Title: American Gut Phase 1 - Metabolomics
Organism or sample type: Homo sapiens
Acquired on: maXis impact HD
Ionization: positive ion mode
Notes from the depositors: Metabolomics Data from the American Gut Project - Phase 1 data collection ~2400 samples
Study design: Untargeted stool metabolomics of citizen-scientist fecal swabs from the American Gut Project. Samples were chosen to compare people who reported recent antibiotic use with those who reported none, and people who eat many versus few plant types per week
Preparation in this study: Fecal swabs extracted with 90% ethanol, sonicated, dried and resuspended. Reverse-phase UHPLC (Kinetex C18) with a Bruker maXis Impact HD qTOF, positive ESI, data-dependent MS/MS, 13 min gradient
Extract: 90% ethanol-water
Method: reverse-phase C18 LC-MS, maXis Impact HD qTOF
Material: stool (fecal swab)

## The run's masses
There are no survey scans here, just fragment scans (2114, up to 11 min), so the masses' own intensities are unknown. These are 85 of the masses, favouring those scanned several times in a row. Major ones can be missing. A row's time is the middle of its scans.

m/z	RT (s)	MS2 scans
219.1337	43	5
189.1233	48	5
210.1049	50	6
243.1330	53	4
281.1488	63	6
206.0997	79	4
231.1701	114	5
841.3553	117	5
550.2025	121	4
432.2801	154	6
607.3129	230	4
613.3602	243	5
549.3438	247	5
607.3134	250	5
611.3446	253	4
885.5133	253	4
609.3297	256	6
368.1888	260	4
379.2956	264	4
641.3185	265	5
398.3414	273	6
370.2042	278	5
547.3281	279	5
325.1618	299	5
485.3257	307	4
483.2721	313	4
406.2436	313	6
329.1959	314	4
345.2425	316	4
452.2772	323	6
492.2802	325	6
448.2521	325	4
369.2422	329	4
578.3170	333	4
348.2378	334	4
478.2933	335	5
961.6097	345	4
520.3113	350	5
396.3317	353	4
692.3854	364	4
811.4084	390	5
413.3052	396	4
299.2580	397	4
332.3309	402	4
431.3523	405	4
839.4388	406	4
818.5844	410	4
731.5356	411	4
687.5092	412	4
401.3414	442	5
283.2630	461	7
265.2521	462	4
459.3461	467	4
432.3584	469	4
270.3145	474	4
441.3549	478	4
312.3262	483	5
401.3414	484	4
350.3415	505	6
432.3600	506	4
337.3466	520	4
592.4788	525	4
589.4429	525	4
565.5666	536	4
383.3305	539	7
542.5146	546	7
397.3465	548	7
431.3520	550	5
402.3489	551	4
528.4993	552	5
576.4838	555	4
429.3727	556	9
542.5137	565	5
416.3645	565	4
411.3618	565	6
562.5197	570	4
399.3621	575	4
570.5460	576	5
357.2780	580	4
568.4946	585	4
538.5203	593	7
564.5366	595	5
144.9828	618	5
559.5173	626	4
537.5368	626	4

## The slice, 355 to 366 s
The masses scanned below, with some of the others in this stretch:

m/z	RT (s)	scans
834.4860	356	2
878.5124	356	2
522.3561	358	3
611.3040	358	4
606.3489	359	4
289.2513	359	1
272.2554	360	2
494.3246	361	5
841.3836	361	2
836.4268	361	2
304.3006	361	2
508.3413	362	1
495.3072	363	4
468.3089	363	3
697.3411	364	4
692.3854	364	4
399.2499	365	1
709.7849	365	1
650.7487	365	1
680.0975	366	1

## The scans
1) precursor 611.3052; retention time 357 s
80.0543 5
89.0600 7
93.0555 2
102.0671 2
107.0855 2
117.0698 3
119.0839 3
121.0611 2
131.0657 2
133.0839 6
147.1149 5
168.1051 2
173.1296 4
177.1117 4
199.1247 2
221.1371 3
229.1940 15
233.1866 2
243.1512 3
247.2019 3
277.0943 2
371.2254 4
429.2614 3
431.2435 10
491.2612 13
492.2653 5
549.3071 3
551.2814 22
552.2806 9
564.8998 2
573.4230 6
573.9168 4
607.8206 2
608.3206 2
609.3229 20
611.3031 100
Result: Tentative composition C29H48NaO12+. This scan alone may not settle the call.
Peaks: m/z 611.3031 C29H48NaO12+ (precursor); m/z 551.2814 C27H44NaO10+ loss of C2H4O2; m/z 371.2254 C16H35O9+; m/z 247.2019 C15H28NaO+; m/z 233.1866 C14H26NaO+; m/z 229.1940 C17H25+; m/z 221.1371 C10H21O5+; m/z 177.1117 C8H17O4+; m/z 117.0698 C9H9+; m/z 107.0855 C8H11+; m/z 89.0600 C4H9O2+

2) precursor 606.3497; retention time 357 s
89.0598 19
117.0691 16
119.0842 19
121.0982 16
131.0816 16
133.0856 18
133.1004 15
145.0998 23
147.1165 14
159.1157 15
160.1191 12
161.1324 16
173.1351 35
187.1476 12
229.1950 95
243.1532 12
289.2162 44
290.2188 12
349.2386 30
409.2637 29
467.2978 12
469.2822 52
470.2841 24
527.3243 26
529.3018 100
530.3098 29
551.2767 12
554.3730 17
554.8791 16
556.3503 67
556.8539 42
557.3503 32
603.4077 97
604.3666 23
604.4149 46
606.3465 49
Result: Tentative composition C29H52NO12+. This scan alone may not settle the call.
Peaks: m/z 606.3465 C29H52NO12+ (precursor); m/z 530.3098 C27H46O10+•; m/z 529.3018 C27H45O10+ loss of C2H7NO2; m/z 469.2822 C28H39NO5+•; m/z 467.2978 C26H43O7+; m/z 349.2386 C21H33O4+; m/z 289.2162 C19H29O2+; m/z 229.1950 C17H25+; m/z 187.1476 C14H19+; m/z 161.1324 C12H17+; m/z 159.1157 C12H15+; m/z 147.1165 C11H15+; m/z 133.1004 C10H13+; m/z 133.0856 C6H13O3+; m/z 117.0691 C9H9+; m/z 89.0598 C4H9O2+

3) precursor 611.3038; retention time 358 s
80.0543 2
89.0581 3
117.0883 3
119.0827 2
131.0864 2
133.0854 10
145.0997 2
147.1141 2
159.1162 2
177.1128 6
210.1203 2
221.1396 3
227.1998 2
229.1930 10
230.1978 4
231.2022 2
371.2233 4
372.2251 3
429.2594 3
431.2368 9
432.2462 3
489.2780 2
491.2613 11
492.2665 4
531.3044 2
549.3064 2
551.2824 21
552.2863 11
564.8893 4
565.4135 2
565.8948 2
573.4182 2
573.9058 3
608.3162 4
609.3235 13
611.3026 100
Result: Tentative composition C29H48NaO12+. This scan alone may not settle the call.
Peaks: m/z 611.3026 C29H48NaO12+ (precursor); m/z 552.2863 C27H45NaO10+•; m/z 551.2824 C27H44NaO10+ loss of C2H4O2; m/z 432.2462 C23H37NaO6+•; m/z 429.2594 C24H38NaO5+; m/z 372.2251 C21H33NaO4+•; m/z 227.1998 C14H27O2+; m/z 177.1128 C8H17O4+; m/z 159.1162 C12H15+; m/z 133.0854 C6H13O3+

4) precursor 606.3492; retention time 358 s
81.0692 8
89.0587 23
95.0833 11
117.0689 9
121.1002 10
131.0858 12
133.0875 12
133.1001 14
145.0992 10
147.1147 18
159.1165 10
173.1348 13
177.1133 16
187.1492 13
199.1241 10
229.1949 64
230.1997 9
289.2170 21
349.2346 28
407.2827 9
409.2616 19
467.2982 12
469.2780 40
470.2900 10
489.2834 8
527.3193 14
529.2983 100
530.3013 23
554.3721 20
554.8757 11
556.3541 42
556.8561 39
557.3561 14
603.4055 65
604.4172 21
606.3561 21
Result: Tentative composition C29H52NO12+. This scan alone may not settle the call.
Peaks: m/z 529.2983 C27H45O10+ loss of C2H7NO2; m/z 527.3193 C28H47O9+ loss of CH5NO3; m/z 489.2834 C28H41O7+; m/z 470.2900 C28H40NO5+; m/z 469.2780 C25H41O8+; m/z 467.2982 C26H43O7+; m/z 409.2616 C26H35NO3+•; m/z 349.2346 C21H33O4+; m/z 289.2170 C19H29O2+; m/z 229.1949 C17H25+; m/z 159.1165 C12H15+; m/z 133.1001 C10H13+; m/z 133.0875 C9H11N+•; m/z 131.0858 C10H11+; m/z 121.1002 C9H13+; m/z 117.0689 C9H9+; m/z 89.0587 C4H9O2+; m/z 81.0692 C6H9+

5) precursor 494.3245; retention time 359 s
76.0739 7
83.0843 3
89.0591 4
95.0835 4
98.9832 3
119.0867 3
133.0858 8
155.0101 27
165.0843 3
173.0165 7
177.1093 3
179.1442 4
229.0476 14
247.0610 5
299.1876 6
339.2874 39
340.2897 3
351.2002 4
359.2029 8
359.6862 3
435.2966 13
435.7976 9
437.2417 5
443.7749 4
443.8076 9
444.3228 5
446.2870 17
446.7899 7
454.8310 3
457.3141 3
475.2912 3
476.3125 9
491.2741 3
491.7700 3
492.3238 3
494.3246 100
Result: Tentative composition C24H49NO7P+. This scan alone may not settle the call.

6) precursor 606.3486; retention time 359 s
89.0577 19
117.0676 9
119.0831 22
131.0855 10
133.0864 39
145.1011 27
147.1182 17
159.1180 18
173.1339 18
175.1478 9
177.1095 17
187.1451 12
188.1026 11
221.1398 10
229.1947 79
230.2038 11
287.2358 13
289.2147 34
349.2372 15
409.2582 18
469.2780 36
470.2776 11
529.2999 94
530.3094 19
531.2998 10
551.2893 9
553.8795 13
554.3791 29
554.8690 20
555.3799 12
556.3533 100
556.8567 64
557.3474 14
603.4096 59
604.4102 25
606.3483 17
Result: Tentative composition C29H52NO12+. This scan alone may not settle the call.

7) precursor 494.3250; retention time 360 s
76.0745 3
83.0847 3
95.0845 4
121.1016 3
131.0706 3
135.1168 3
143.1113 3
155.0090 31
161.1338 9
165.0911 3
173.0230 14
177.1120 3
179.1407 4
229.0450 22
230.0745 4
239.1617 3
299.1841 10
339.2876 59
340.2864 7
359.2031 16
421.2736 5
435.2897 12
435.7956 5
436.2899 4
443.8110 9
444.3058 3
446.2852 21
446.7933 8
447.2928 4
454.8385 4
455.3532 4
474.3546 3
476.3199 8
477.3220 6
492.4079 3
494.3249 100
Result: Tentative composition C24H49NO7P+. This scan alone may not settle the call.

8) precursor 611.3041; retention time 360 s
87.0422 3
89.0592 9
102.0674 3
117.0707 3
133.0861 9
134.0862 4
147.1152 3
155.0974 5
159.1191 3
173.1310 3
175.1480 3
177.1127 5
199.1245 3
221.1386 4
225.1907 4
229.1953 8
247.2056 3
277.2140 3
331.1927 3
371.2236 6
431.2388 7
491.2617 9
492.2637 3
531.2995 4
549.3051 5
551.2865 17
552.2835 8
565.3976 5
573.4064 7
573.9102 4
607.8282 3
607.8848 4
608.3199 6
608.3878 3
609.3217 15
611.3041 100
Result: Tentative composition C29H48NaO12+.

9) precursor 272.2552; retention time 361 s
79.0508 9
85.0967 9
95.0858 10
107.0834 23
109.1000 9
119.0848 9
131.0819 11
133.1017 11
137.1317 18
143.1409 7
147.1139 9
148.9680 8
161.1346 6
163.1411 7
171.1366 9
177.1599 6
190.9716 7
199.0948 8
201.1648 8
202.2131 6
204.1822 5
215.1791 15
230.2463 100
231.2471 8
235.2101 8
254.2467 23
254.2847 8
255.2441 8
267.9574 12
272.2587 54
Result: Unassigned.

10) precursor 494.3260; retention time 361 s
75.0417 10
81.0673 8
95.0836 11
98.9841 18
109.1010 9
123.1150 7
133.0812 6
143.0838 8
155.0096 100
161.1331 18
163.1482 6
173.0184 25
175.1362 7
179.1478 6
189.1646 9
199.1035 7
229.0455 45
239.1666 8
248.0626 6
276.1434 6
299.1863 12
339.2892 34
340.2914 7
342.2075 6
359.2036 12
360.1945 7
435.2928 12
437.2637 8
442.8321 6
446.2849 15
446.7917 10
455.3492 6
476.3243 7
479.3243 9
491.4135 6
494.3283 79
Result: By mass alone: 163.1482 C12H19+, 161.1331 C12H17+, 109.1010 C8H13+.

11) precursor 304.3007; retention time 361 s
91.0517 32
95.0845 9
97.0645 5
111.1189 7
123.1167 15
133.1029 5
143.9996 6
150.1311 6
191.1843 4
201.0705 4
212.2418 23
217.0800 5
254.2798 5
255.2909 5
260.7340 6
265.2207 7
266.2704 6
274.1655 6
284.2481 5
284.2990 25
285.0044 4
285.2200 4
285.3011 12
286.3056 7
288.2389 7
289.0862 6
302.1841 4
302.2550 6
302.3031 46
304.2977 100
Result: Tentative composition C21H38N+. Some main peaks are unassigned, so the spectrum may be mixed.

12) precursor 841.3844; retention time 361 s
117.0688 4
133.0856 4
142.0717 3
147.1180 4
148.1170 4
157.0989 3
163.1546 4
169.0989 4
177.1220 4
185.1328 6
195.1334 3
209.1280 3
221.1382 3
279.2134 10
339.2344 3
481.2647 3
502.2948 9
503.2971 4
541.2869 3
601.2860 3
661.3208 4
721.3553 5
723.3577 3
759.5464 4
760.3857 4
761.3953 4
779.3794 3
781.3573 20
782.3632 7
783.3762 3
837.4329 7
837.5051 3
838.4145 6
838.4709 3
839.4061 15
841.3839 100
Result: Tentative composition C39H62NaO18+. This ion alone may not settle the call.
Peaks: m/z 841.3839 C39H62NaO18+ (precursor); m/z 781.3573 C37H58NaO16+ loss of C2H4O2; m/z 779.3794 C38H60NaO15+ loss of CH2O3; m/z 661.3208 C33H50NaO12+; m/z 601.2860 C29H45O13+; m/z 541.2869 C24H45O13+; m/z 481.2647 C22H41O11+; m/z 221.1382 C10H21O5+; m/z 185.1328 C14H17+; m/z 133.0856 C6H13O3+; m/z 117.0688 C9H9+

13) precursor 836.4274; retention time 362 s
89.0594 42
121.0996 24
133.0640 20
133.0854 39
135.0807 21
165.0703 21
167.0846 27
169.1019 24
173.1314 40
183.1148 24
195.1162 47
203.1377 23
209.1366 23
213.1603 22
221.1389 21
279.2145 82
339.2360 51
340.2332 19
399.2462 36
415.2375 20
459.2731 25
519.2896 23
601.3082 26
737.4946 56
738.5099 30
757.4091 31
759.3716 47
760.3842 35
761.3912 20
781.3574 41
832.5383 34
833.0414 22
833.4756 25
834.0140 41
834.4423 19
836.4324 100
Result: Mass differences fit C2H5NO2 to 761.3912. By mass alone: 169.1019 C13H13+, 135.0807 C9H11O+, 89.0594 C4H9O2+. Often a marker: 89.0594 (polyethylene glycol unit); isomers are possible.

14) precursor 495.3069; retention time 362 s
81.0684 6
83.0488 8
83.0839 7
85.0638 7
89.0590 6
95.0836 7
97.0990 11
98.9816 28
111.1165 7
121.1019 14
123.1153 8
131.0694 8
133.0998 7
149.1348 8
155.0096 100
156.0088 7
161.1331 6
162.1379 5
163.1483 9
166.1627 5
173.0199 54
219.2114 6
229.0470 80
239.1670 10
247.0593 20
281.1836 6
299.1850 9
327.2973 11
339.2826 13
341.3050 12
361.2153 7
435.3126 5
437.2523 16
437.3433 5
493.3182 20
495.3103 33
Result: Tentative composition C24H48O8P+.
Peaks: m/z 495.3103 C24H48O8P+ (precursor); m/z 361.2153 C18H34O5P+; m/z 341.3050 C21H41O3+; m/z 299.1850 C16H27O5+; m/z 229.0470 C6H14O7P+; m/z 219.2114 C16H27+; m/z 173.0199 C3H10O6P+; m/z 163.1483 C12H19+; m/z 161.1331 C12H17+; m/z 155.0096 C3H8O5P+; m/z 131.0694 C6H11O3+; m/z 121.1019 C9H13+; m/z 111.1165 C8H15+; m/z 89.0590 C4H9O2+; m/z 85.0638 C5H9O+; m/z 83.0488 C5H7O+

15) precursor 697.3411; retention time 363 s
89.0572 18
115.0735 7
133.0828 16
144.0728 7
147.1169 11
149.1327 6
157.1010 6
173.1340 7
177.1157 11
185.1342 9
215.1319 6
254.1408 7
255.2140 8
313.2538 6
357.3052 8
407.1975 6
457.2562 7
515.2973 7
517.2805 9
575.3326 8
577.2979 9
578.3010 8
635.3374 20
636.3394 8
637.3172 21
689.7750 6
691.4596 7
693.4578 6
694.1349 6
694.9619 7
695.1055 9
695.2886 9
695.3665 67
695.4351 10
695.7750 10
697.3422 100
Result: Tentative composition C33H54NaO14+. This scan alone may not settle the call.

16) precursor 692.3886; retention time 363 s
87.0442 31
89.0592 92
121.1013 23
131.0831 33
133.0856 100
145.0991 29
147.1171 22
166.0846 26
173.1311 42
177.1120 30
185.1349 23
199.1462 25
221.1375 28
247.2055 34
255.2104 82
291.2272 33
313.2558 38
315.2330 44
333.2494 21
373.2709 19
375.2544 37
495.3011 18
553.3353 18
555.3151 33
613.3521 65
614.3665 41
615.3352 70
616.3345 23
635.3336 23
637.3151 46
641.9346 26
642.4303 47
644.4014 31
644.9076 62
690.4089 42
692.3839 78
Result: Tentative composition C33H58NO14+. This scan alone may not settle the call.
Peaks: m/z 692.3839 C33H58NO14+ (precursor); m/z 616.3345 C30H50NO12+ loss of C3H8O2; m/z 615.3352 C31H51O12+ loss of C2H7NO2; m/z 614.3665 C32H54O11+•; m/z 555.3151 C29H47O10+; m/z 553.3353 C30H49O9+; m/z 373.2709 C24H37O3+; m/z 315.2330 C21H31O2+; m/z 255.2104 C19H27+; m/z 247.2055 C17H27O+; m/z 221.1375 C10H21O5+; m/z 177.1120 C8H17O4+; m/z 173.1311 C13H17+; m/z 147.1171 C11H15+; m/z 133.0856 C6H13O3+; m/z 121.1013 C9H13+; m/z 89.0592 C4H9O2+; m/z 87.0442 C4H7O2+

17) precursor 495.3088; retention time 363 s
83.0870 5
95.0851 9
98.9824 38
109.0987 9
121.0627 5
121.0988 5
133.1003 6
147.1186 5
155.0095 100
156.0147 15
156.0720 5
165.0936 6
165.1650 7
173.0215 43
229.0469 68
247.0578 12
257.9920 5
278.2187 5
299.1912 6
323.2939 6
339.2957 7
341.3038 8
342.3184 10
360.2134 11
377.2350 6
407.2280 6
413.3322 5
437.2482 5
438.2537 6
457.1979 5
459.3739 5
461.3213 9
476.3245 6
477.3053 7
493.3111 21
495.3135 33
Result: A weak lead: LPG O-18:2, C24H47O8P, [M+H]+.
Peaks: m/z 341.3038 C21H41O3+; m/z 323.2939 C21H39O2+; m/z 247.0578 C6H16O8P+; m/z 229.0469 C6H14O7P+; m/z 173.0215 C3H10O6P+; m/z 155.0095 C3H8O5P+; m/z 133.1003 C10H13+; m/z 95.0851 C7H11+

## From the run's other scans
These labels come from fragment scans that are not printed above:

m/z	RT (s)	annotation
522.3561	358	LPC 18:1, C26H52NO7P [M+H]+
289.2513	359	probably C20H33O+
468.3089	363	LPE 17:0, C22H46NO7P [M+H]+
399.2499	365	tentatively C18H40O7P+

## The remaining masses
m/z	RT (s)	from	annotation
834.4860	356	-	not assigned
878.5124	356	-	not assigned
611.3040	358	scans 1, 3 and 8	tentatively C29H48NaO12+
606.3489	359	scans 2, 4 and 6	tentatively C29H52NO12+
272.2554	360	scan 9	not assigned
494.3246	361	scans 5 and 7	tentatively C24H49NO7P+
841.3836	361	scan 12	tentatively C39H62NaO18+
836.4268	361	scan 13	not assigned
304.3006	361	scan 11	tentatively C21H38N+ (the spectrum may be mixed)
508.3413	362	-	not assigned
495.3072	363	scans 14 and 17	tentatively LPG O-18:2, C24H47O8P [M+H]+
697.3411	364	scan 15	tentatively C33H54NaO14+
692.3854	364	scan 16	tentatively C33H58NO14+
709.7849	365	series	probably a PEG-type polymer or detergent, one of a series 44.026 Da apart in neutral mass
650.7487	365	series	probably a PEG-type polymer or detergent, one of a series 44.026 Da apart in neutral mass
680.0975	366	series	probably a PEG-type polymer or detergent, one of a series 44.026 Da apart in neutral mass